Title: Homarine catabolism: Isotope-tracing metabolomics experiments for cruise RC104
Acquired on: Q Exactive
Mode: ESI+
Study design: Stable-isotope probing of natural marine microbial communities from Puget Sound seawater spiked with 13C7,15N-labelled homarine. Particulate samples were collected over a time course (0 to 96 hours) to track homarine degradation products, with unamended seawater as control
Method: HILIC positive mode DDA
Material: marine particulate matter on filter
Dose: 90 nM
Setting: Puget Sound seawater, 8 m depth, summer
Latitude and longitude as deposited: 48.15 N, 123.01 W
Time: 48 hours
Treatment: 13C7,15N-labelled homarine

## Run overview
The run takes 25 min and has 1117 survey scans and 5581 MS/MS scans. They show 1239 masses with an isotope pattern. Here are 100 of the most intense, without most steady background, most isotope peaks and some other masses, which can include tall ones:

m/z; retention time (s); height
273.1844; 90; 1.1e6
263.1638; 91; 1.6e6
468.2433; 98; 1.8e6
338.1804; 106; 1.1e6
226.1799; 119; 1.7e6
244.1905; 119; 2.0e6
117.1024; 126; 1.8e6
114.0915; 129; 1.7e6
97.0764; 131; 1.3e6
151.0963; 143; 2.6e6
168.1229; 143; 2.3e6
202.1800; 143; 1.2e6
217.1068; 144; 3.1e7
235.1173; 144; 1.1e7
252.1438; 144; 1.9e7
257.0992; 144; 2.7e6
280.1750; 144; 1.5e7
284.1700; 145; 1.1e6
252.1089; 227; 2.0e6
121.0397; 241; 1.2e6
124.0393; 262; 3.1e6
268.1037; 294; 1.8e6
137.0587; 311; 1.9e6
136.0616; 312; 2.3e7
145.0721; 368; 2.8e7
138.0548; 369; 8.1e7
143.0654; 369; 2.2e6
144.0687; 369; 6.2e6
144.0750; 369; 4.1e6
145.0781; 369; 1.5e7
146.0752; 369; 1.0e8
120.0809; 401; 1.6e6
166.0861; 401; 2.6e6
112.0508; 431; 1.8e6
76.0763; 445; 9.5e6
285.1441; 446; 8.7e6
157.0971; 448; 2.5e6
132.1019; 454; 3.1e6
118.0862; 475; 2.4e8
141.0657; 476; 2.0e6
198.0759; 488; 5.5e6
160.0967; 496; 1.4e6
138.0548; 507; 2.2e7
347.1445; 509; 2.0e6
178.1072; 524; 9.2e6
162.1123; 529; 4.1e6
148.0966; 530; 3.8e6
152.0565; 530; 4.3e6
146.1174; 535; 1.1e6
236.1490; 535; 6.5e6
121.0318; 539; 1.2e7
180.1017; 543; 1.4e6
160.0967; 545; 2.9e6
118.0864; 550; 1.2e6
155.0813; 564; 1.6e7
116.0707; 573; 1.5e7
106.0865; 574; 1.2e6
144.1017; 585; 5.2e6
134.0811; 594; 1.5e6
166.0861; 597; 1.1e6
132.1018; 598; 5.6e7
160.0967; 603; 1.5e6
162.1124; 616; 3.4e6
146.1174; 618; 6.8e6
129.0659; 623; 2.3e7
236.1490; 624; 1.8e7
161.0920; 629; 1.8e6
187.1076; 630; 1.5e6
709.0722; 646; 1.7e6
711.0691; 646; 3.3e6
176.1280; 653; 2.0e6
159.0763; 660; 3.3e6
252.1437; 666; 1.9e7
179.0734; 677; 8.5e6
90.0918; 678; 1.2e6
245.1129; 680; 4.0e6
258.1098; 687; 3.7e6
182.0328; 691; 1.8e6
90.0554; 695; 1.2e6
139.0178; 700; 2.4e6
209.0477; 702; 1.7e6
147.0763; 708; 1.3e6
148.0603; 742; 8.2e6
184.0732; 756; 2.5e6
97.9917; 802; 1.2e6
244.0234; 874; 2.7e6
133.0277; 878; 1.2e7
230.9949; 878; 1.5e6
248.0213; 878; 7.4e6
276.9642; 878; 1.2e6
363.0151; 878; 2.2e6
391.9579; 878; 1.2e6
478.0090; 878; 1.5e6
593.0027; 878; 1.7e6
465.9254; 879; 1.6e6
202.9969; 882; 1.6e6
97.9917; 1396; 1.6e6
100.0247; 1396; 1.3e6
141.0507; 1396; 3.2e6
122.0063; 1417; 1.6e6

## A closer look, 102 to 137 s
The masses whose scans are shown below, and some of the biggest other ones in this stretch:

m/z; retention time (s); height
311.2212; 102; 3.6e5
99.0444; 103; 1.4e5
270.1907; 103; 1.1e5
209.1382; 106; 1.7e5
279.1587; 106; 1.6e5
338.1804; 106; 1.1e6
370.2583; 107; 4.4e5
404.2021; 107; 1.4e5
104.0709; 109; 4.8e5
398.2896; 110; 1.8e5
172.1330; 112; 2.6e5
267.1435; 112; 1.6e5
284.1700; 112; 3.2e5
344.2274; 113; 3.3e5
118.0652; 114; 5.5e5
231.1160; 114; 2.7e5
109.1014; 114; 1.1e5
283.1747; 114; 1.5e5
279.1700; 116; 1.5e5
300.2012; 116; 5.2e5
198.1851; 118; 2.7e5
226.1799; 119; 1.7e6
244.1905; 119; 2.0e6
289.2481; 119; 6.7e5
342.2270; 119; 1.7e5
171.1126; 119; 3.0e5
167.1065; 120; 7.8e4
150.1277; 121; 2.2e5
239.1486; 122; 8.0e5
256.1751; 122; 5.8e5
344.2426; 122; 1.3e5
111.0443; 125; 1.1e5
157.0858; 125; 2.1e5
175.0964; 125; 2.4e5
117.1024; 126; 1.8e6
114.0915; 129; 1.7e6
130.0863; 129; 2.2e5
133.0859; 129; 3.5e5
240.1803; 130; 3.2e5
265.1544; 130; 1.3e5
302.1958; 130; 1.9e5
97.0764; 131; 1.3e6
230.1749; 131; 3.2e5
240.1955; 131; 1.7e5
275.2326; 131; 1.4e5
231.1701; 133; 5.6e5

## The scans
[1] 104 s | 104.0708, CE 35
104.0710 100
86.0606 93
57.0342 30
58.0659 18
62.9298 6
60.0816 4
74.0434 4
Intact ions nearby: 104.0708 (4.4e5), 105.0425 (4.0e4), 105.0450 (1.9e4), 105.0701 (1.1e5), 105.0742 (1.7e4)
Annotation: [M+H]+ of C4H9NO2, probably 3-aminoisobutanoic acid, CC(CN)C(=O)O. (p = 0.80).
Chance of each structure for C4H9NO2 [M+H]+: 3-aminoisobutanoic acid, CC(CN)C(=O)O (0.80); none of these (0.20)
Peak formulas, by exact mass: 57.0342: C3H5O+ loss of CH5NO; 58.0659: C3H8N+ loss of CH2O2; 60.0816: C3H10N+ loss of CO2; 86.0606: C4H8NO+ loss of H2O; 104.0710: precursor

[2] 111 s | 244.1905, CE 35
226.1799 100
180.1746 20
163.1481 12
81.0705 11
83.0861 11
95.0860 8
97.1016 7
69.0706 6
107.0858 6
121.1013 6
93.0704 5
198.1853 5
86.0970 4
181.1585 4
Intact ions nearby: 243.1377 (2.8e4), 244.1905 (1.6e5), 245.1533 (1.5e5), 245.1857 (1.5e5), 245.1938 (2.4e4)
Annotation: Likely formula C13H25NO3 ([M+H]+, ion C13H26NO3+). (p = 0.98). Class: Fatty Acyls.
Chance of each structure for C13H25NO3 [M+H]+: 13-amino-13-oxotridecanoic acid, NC(=O)CCCCCCCCCCCC(=O)O (in silico) (0.21); none of these (0.79)
Peak formulas, by exact mass: 69.0706: C5H9+; 81.0705: C6H9+; 83.0861: C6H11+; 86.0970: C5H12N+; 93.0704: C7H9+; 95.0860: C7H11+; 97.1016: C7H13+; 107.0858: C8H11+; 121.1013: C9H13+; 163.1481: C12H19+; 180.1746: C12H22N+ loss of CH2O2 + H2O; 181.1585: C12H21O+ loss of CH5NO2; 198.1853: C12H24NO+ loss of CH2O2; 226.1799: C13H24NO2+ loss of H2O

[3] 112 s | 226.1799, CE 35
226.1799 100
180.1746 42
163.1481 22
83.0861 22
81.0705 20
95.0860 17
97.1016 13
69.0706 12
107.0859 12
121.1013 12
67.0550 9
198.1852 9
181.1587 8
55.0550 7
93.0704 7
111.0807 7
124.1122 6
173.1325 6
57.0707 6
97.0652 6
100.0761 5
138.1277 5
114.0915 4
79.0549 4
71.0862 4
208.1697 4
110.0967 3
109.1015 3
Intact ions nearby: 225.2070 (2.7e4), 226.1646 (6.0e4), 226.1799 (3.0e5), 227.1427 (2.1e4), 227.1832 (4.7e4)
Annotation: Comes out with scan 2, and together they fit one molecule, C13H25NO3, as [M+H]+ there and [M+H-H2O]+ here. So this ion is probably C13H24NO2+.
Peak formulas, by exact mass: 55.0550: C4H7+; 57.0707: C4H9+; 67.0550: C5H7+; 69.0706: C5H9+; 71.0862: C5H11+; 79.0549: C6H7+; 81.0705: C6H9+; 83.0861: C6H11+; 93.0704: C7H9+; 95.0860: C7H11+; 97.0652: C6H9O+; 97.1016: C7H13+; 100.0761: C5H10NO+; 107.0859: C8H11+; 109.1015: C8H13+; 110.0967: C7H12N+; 111.0807: C7H11O+; 114.0915: C6H12NO+; 121.1013: C9H13+; 124.1122: C8H14N+; 138.1277: C9H16N+ loss of C4H8O2; 163.1481: C12H19+ loss of CH5NO2; 173.1325: C13H17+ loss of 2 H2O + NH3; 180.1746: C12H22N+ loss of CH2O2; 181.1587: C12H21O+ loss of CH3NO; 198.1852: C12H24NO+ loss of CO; 208.1697: C13H22NO+ loss of H2O; 226.1799: precursor

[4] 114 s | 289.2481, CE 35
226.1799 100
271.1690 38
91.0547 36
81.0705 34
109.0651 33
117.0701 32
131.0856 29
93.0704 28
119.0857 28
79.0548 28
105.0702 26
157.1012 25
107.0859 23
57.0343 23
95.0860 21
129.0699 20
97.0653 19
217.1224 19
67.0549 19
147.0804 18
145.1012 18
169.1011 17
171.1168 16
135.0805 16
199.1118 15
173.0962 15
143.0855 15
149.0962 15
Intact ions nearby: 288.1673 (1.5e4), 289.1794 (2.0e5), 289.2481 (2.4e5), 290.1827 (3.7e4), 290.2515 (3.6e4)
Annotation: Ion formula probably C15H33N2O3+. This spectrum alone may not be enough to confirm it. (p = 0.81).
Peak formulas, by exact mass: 57.0343: C3H5O+; 67.0549: C5H7+; 79.0548: C6H7+; 81.0705: C6H9+; 91.0547: C7H7+; 93.0704: C7H9+; 95.0860: C7H11+; 97.0653: C6H9O+; 105.0702: C8H9+; 107.0859: C8H11+; 109.0651: C7H9O+; 117.0701: C9H9+; 119.0857: C9H11+; 129.0699: C10H9+; 131.0856: C10H11+; 135.0805: C9H11O+; 143.0855: C11H11+; 145.1012: C11H13+; 147.0804: C10H11O+; 149.0962: C10H13O+; 157.1012: C12H13+; 226.1799: C13H24NO2+

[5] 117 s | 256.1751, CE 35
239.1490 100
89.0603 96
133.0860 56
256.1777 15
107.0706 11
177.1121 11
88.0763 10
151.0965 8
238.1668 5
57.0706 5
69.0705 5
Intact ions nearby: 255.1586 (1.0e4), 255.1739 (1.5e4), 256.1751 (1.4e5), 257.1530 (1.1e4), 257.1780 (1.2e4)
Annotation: [M+NH4]+ of C10H22O6, probably pentaethylene glycol, OCCOCCOCCOCCOCCO. (p = 0.90). Class: Organooxygen compounds.
Chance of each structure for C10H22O6 [M+NH4]+: pentaethylene glycol, OCCOCCOCCOCCOCCO (0.90); none of these (0.10)
Peak formulas, by exact mass: 57.0706: C4H9+; 69.0705: C5H9+; 89.0603: C4H9O2+ (*CCOCCO); 107.0706: C4H11O3+ (*OCCOCCO); 133.0860: C6H13O3+ (*CCOCCOCCO); 151.0965: C6H15O4+ (*OCCOCCOCCO); 177.1121: C8H17O4+ (*CCOCCOCCOCCO); 239.1490: C10H23O6+ loss of NH3; 256.1777: precursor

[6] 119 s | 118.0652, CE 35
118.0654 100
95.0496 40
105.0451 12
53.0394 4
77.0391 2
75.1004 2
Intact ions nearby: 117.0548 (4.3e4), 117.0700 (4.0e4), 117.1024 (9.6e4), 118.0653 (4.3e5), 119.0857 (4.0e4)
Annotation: Ion formula probably C8H8N+.

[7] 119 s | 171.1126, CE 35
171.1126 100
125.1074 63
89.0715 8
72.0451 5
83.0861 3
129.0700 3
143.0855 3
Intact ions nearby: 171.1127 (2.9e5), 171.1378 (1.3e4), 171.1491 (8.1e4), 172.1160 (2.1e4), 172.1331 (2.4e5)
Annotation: Likely formula C8H14N2O2 ([M+H]+, ion C8H15N2O2+). (p = 0.84). Class: Carboxylic acids and derivatives.
Peak formulas, by exact mass: 72.0451: C3H6NO+ loss of C5H9NO; 83.0861: C6H11+ loss of C2H4N2O2; 89.0715: C3H9N2O+ loss of C5H6O; 125.1074: C7H13N2+ loss of CH2O2; 171.1126: precursor

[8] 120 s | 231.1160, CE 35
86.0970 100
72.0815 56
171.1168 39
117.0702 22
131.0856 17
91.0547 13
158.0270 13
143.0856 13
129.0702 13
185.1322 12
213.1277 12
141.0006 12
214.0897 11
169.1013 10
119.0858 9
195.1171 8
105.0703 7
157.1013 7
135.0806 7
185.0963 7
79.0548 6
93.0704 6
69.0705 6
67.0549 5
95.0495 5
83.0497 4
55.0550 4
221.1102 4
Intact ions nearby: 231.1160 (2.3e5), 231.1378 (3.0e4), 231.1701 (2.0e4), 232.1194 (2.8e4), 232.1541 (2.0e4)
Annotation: The ion is C10H19N2O2S+. This scan alone may not settle the call. (p = 0.94).
Peak formulas, by exact mass: 55.0550: C4H7+; 67.0549: C5H7+; 69.0705: C5H9+; 72.0815: C4H10N+; 79.0548: C6H7+; 83.0497: C5H7O+; 86.0970: C5H12N+; 91.0547: C7H7+; 93.0704: C7H9+; 95.0495: C6H7O+; 105.0703: C8H9+; 117.0702: C9H9+; 119.0858: C9H11+; 129.0702: C10H9+; 131.0856: C10H11+; 135.0806: C9H11O+; 158.0270: C6H8NO2S+ loss of C4H11N; 214.0897: C10H16NO2S+ loss of NH3

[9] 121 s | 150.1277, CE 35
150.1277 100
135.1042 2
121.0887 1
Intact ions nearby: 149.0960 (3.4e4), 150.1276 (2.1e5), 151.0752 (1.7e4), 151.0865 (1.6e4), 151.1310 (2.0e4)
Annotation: The ion is C10H16N+. (p = 1.00).
Peak formulas, by exact mass: 121.0887: C8H11N+•; 135.1042: C9H13N+•; 150.1277: precursor

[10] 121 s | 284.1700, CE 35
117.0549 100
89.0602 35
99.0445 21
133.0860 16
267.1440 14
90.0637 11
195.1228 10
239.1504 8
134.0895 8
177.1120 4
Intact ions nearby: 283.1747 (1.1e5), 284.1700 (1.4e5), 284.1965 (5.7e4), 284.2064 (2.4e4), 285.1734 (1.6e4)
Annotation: Likely formula C11H22O7 ([M+NH4]+, ion C11H26NO7+). (p = 0.98).
Chance of each structure for C11H22O7 [M+NH4]+: CC(O)C(=O)OCCOCCOCCOCCO (in silico) (0.15); none of these (0.85)
Peak formulas, by exact mass: 89.0602: C4H9O2+; 99.0445: C5H7O2+; 117.0549: C5H9O3+; 133.0860: C6H13O3+; 177.1120: C8H17O4+; 195.1228: C8H19O5+ loss of C3H7NO2; 239.1504: C10H23O6+ loss of CH3NO; 267.1440: C11H23O7+ loss of NH3

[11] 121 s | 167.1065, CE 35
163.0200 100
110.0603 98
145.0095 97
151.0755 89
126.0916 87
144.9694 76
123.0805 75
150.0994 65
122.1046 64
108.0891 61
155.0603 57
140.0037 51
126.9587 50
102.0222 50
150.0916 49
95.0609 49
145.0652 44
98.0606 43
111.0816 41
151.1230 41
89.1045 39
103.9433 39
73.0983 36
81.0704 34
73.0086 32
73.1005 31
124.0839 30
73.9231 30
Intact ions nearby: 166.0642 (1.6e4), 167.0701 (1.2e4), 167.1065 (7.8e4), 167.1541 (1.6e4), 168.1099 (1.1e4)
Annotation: Ion formula probably C10H15O2+. Some main peaks are unassigned, so the spectrum may be mixed.

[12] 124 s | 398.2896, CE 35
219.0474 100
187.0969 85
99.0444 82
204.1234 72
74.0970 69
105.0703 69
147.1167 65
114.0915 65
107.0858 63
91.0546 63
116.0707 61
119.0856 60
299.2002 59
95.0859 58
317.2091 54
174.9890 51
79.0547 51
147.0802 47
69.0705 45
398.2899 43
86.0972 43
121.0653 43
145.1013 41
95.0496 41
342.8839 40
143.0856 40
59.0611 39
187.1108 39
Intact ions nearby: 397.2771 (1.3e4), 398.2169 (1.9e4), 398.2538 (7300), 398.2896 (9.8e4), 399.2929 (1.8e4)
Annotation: Ion formula probably C22H40NO5+. This scan alone may not settle the call. (p = 0.84).
Chance of each structure for C22H36O5 [M+NH4]+: Limaprost, CCCCC(C)CC(O)C=CC1C(O)CC(=O)C1CCCCC=CC(=O)O (0.14); Prostalene, CCCCCC(C)(O)C=CC1C(O)CC(O)C1CC=C=CCCC(=O)OC (0.08); Enisoprost, CCCCC(C)(O)CC=CC1C(O)CC(=O)C1CCC=CCCC(=O)OC (0.04); none of these (0.74)
Peak formulas, by exact mass: 69.0705: C5H9+; 74.0970: C4H12N+; 79.0547: C6H7+; 86.0972: C5H12N+; 91.0546: C7H7+; 95.0496: C6H7O+; 95.0859: C7H11+; 99.0444: C5H7O2+; 105.0703: C8H9+; 107.0858: C8H11+; 114.0915: C6H12NO+; 116.0707: C5H10NO2+; 119.0856: C9H11+; 121.0653: C8H9O+; 143.0856: C11H11+; 145.1013: C11H13+; 147.0802: C10H11O+; 147.1167: C11H15+; 187.0969: C9H15O4+; 204.1234: C9H18NO4+; 398.2899: precursor

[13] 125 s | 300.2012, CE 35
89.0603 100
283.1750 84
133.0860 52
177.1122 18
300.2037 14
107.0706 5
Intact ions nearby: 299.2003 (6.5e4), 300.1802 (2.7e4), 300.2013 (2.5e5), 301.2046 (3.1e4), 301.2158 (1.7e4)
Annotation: C12H26O7, seen as [M+NH4]+; assigned to Hexaethylene glycol, OCCOCCOCCOCCOCCOCCO. (p = 0.94). Class: Organooxygen compounds.
Chance of each structure for C12H26O7 [M+NH4]+: Hexaethylene glycol, OCCOCCOCCOCCOCCOCCO (0.94); none of these (0.06)
Peak formulas, by exact mass: 89.0603: C4H9O2+ (*CCOCCO); 107.0706: C4H11O3+ (*OCCOCCO); 133.0860: C6H13O3+ (*CCOCCOCCO); 283.1750: C12H27O7+ loss of NH3; 300.2037: precursor

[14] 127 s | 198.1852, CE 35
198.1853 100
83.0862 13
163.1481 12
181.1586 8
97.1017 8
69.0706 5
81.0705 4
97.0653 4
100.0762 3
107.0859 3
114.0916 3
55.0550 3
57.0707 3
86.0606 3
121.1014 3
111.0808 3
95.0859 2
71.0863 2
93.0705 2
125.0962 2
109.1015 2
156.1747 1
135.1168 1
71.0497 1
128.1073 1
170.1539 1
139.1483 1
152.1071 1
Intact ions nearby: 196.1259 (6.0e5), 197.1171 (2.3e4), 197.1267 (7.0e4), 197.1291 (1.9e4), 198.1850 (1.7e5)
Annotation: The ion is C12H24NO+. (p = 1.00).
Peak formulas, by exact mass: 55.0550: C4H7+; 57.0707: C4H9+; 69.0706: C5H9+; 71.0497: C4H7O+; 71.0863: C5H11+; 81.0705: C6H9+; 83.0862: C6H11+; 86.0606: C4H8NO+; 93.0705: C7H9+; 95.0859: C7H11+; 97.0653: C6H9O+; 97.1017: C7H13+; 100.0762: C5H10NO+ loss of C7H14; 107.0859: C8H11+; 109.1015: C8H13+ loss of C4H11NO; 111.0808: C7H11O+ loss of C5H13N; 114.0916: C6H12NO+ loss of C6H12; 121.1014: C9H13+; 125.0962: C8H13O+ loss of C4H11N; 128.1073: C7H14NO+ loss of C5H10; 135.1168: C10H15+; 139.1483: C10H19+ loss of C2H5NO; 156.1747: C10H22N+ loss of C2H2O; 163.1481: C12H19+ loss of H2O + NH3; 170.1539: C10H20NO+ loss of C2H4; 181.1586: C12H21O+ loss of NH3; 198.1853: precursor

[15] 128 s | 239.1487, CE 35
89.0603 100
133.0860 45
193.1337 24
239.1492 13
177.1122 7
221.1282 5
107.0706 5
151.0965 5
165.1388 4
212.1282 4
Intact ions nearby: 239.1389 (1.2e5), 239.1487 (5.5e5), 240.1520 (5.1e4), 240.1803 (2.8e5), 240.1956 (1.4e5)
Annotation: Comes out with scan 5, and together they fit one molecule, C10H22O6, as [M+NH4]+ there and [M+H]+ here. [M+H]+ of C10H22O6, probably pentaethylene glycol, OCCOCCOCCOCCOCCO. (p = 0.82). Class: Organooxygen compounds.
Chance of each structure for C10H22O6 [M+H]+: pentaethylene glycol, OCCOCCOCCOCCOCCO (0.82); none of these (0.18)
Peak formulas, by exact mass: 89.0603: C4H9O2+ (*CCOCCO); 107.0706: C4H11O3+ (*OCCOCCO); 133.0860: C6H13O3+ (*CCOCCOCCO); 151.0965: C6H15O4+ (*OCCOCCOCCO); 177.1122: C8H17O4+ (*CCOCCOCCOCCO); 239.1492: precursor

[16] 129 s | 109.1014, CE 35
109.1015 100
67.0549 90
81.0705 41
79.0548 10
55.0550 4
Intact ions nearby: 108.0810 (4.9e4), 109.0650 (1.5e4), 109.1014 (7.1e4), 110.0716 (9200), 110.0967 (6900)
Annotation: Appears at about the same time as scan 14, which has this ion among its fragments, so it may be a piece formed before the scan. From this scan alone: The ion is C8H13+. May be an in-source fragment. (p = 1.00).
Peak formulas, by exact mass: 55.0550: C4H7+ loss of C4H6; 67.0549: C5H7+ loss of C3H6; 79.0548: C6H7+ loss of C2H6; 81.0705: C6H9+ loss of C2H4; 109.1015: precursor

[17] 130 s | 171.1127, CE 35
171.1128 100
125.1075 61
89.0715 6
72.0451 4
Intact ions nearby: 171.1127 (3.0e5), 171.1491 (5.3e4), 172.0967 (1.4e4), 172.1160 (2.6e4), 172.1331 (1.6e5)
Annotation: Likely formula C8H14N2O2 ([M+H]+, ion C8H15N2O2+). (p = 0.85). Class: Carboxylic acids and derivatives.
Peak formulas, by exact mass: 72.0451: C3H6NO+ loss of C5H9NO; 89.0715: C3H9N2O+ loss of C5H6O; 125.1075: C7H13N2+ loss of CH2O2; 171.1128: precursor

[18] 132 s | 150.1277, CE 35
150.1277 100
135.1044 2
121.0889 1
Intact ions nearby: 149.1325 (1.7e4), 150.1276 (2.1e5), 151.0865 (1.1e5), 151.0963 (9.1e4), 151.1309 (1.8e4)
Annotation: The ion is C10H16N+. (p = 1.00).
Peak formulas, by exact mass: 121.0889: C8H11N+•; 135.1044: C9H13N+•; 150.1277: precursor

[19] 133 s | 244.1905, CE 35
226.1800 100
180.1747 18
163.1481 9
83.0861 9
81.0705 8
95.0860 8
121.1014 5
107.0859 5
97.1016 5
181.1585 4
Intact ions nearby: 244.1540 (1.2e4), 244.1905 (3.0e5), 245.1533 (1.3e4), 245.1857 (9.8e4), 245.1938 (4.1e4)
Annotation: Likely formula C13H25NO3 ([M+H]+, ion C13H26NO3+). (p = 0.99). Class: Fatty Acyls.
Chance of each structure for C13H25NO3 [M+H]+: 13-amino-13-oxotridecanoic acid, NC(=O)CCCCCCCCCCCC(=O)O (in silico) (0.21); none of these (0.79)
Peak formulas, by exact mass: 81.0705: C6H9+; 83.0861: C6H11+; 95.0860: C7H11+; 97.1016: C7H13+; 107.0859: C8H11+; 121.1014: C9H13+; 163.1481: C12H19+; 180.1747: C12H22N+ loss of CH2O2 + H2O; 181.1585: C12H21O+ loss of CH5NO2; 226.1800: C13H24NO2+ loss of H2O

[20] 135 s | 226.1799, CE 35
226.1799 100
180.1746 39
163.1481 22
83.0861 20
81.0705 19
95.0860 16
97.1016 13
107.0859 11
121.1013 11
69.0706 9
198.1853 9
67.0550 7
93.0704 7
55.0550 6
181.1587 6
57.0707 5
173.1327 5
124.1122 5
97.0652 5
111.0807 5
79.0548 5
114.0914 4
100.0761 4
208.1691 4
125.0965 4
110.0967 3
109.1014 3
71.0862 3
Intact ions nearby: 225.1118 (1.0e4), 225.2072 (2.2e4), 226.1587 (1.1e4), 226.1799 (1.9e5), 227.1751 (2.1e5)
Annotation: This mass peaks at the same time as that of scan 2, and together they fit one molecule, C13H25NO3, as [M+H]+ there and [M+H-H2O]+ here. That would make the ion C13H24NO2+.
Peak formulas, by exact mass: 55.0550: C4H7+; 57.0707: C4H9+; 67.0550: C5H7+; 69.0706: C5H9+; 71.0862: C5H11+; 79.0548: C6H7+; 81.0705: C6H9+; 83.0861: C6H11+; 93.0704: C7H9+; 95.0860: C7H11+; 97.0652: C6H9O+; 97.1016: C7H13+; 100.0761: C5H10NO+; 107.0859: C8H11+; 109.1014: C8H13+; 110.0967: C7H12N+; 111.0807: C7H11O+; 114.0914: C6H12NO+; 121.1013: C9H13+; 124.1122: C8H14N+; 125.0965: C8H13O+; 163.1481: C12H19+ loss of CH5NO2; 173.1327: C13H17+ loss of 2 H2O + NH3; 180.1746: C12H22N+ loss of CH2O2; 181.1587: C12H21O+ loss of CH3NO; 198.1853: C12H24NO+ loss of CO; 226.1799: precursor

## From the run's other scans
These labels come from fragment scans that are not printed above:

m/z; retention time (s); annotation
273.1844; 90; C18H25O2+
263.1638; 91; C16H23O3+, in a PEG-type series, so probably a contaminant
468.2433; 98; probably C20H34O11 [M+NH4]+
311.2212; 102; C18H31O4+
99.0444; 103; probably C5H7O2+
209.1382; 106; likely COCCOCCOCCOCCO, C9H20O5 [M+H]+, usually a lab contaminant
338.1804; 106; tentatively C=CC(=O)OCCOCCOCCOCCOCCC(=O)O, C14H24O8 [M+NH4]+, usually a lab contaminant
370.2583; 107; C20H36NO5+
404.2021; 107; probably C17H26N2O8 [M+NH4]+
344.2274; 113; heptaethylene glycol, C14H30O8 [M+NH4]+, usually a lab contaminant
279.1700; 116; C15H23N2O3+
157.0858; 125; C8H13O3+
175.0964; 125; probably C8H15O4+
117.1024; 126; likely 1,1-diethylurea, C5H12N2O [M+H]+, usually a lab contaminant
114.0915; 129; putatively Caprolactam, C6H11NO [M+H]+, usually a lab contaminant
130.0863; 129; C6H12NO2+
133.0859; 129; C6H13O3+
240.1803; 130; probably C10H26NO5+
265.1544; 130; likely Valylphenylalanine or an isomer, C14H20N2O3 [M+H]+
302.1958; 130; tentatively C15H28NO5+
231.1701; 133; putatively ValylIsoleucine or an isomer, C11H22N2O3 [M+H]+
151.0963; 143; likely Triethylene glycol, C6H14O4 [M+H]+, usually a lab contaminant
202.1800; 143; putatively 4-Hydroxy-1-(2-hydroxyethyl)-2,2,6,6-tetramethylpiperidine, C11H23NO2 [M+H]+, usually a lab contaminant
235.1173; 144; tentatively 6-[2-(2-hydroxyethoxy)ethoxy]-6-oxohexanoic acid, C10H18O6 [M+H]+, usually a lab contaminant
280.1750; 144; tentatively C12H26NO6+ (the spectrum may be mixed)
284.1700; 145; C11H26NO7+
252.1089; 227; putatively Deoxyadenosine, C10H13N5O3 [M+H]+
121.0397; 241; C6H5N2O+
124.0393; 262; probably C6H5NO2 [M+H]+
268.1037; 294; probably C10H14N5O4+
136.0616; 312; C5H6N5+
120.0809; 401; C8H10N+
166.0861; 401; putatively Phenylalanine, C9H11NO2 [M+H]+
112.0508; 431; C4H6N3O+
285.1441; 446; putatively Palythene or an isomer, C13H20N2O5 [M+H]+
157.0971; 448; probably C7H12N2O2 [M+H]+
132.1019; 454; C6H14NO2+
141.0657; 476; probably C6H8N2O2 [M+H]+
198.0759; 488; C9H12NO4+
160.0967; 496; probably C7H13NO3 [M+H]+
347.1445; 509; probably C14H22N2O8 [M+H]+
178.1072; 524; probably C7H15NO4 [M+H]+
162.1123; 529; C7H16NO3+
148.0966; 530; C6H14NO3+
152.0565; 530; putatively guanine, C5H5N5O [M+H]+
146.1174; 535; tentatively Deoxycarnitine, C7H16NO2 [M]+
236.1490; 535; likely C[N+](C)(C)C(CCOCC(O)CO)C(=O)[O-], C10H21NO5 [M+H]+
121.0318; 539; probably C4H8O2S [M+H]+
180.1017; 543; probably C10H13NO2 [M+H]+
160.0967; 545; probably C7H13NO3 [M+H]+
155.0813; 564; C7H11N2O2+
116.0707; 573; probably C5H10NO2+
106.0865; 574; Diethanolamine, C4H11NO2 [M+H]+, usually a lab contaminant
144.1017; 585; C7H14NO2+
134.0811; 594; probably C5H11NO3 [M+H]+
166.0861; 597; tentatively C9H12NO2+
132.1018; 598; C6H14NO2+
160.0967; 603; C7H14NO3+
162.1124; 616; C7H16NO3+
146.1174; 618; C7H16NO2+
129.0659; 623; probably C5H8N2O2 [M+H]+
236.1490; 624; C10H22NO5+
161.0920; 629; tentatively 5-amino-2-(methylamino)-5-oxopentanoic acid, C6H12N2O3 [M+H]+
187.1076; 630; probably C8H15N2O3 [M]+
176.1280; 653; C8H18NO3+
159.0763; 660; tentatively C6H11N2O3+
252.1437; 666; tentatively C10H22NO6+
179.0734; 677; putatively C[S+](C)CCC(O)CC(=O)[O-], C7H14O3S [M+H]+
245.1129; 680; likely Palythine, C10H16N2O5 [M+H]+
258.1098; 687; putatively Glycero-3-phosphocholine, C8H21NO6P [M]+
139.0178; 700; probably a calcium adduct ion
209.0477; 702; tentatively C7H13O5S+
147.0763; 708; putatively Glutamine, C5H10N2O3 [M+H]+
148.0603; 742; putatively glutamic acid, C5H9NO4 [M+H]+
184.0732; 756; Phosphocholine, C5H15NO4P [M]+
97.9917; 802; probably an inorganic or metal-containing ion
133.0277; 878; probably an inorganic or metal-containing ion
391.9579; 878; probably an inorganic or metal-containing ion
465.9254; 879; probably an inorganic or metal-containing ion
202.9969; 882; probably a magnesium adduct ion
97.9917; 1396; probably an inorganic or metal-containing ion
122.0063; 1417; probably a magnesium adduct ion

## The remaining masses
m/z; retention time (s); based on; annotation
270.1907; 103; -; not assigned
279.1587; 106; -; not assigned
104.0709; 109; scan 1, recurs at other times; likely 3-aminoisobutanoic acid, C4H9NO2 [M+H]+ (perhaps background, or a peak's tail)
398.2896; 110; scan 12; tentatively C22H40NO5+
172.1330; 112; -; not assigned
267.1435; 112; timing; probably [M+H]+ of the molecule that gives 284.1700 (C11H22O7)
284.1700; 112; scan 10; probably C11H22O7 [M+NH4]+
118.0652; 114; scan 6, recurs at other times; tentatively C8H8N+ (perhaps background, or a peak's tail)
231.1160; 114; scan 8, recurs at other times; probably C10H19N2O2S+ (perhaps background, or a peak's tail)
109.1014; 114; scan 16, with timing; C8H13+, probably an in-source fragment of the molecule that gives 198.1851 (C12H24NO+)
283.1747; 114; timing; probably [M+H]+ of the molecule that gives 300.2012 (Hexaethylene glycol), usually a lab contaminant
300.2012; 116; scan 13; Hexaethylene glycol, C12H26O7 [M+NH4]+, usually a lab contaminant
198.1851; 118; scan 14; C12H24NO+
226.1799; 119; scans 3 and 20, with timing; probably [M+H-H2O]+ of the molecule that gives 244.1905 (C13H25NO3)
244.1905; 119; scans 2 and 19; probably C13H25NO3 [M+H]+
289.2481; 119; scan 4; tentatively C15H33N2O3+
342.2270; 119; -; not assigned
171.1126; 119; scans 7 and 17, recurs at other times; probably C8H14N2O2 [M+H]+ (perhaps background, or a peak's tail)
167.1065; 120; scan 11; tentatively C10H15O2+ (the spectrum may be mixed)
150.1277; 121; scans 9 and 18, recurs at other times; C10H16N+ (perhaps background, or a peak's tail)
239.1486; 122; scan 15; likely pentaethylene glycol, C10H22O6 [M+H]+, usually a lab contaminant
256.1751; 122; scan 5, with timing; probably [M+NH4]+ of the molecule that gives 239.1486 (likely pentaethylene glycol), usually a lab contaminant
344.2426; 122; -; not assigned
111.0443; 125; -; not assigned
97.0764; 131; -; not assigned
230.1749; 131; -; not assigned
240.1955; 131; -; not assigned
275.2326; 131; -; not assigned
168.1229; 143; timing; probably [M+NH4]+ of the molecule that gives 151.0963 (likely Triethylene glycol), usually a lab contaminant
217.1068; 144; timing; probably [M+H-H2O]+ of the molecule that gives 235.1173 (C10H18O6), usually a lab contaminant
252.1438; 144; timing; probably [M+NH4]+ of the molecule that gives 235.1173 (C10H18O6), usually a lab contaminant
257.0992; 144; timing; probably [M+Na]+ of the molecule that gives 235.1173 (C10H18O6), usually a lab contaminant
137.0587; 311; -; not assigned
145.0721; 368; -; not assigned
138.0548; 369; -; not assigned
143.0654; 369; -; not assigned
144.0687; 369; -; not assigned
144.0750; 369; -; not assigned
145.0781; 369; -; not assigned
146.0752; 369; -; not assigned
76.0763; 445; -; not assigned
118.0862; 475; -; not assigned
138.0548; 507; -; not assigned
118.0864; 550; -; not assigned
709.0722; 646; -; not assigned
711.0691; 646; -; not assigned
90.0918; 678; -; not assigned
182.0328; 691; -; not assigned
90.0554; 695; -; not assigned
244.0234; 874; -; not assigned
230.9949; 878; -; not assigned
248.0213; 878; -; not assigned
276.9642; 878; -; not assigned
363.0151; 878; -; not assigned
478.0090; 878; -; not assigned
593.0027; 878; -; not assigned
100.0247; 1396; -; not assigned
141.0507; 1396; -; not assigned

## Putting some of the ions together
- At 112 s, 2 masses probably come from one molecule, C11H22O7: 284.1700 [M+NH4]+ and 267.1435 [M+H]+.
- At 116 s, 2 masses probably come from one molecule, Hexaethylene glycol (C12H26O7), usually a lab contaminant: 300.2012 [M+NH4]+ and 283.1747 [M+H]+.
- At 119 s, 2 masses probably come from one molecule, C13H25NO3: 244.1905 [M+H]+ and 226.1799 [M+H-H2O]+.
- At 122 s, 2 masses probably come from one molecule, likely pentaethylene glycol (C10H22O6), usually a lab contaminant: 239.1486 [M+H]+ and 256.1751 [M+NH4]+.
- At 143 s, 2 masses probably come from one molecule, likely Triethylene glycol (C6H14O4), usually a lab contaminant: 151.0963 [M+H]+ and 168.1229 [M+NH4]+.
- At 144 s, 4 masses probably come from one molecule, tentatively 6-[2-(2-hydroxyethoxy)ethoxy]-6-oxohexanoic acid (C10H18O6), usually a lab contaminant: 235.1173 [M+H]+, 257.0992 [M+Na]+, 252.1438 [M+NH4]+ and 217.1068 [M+H-H2O]+.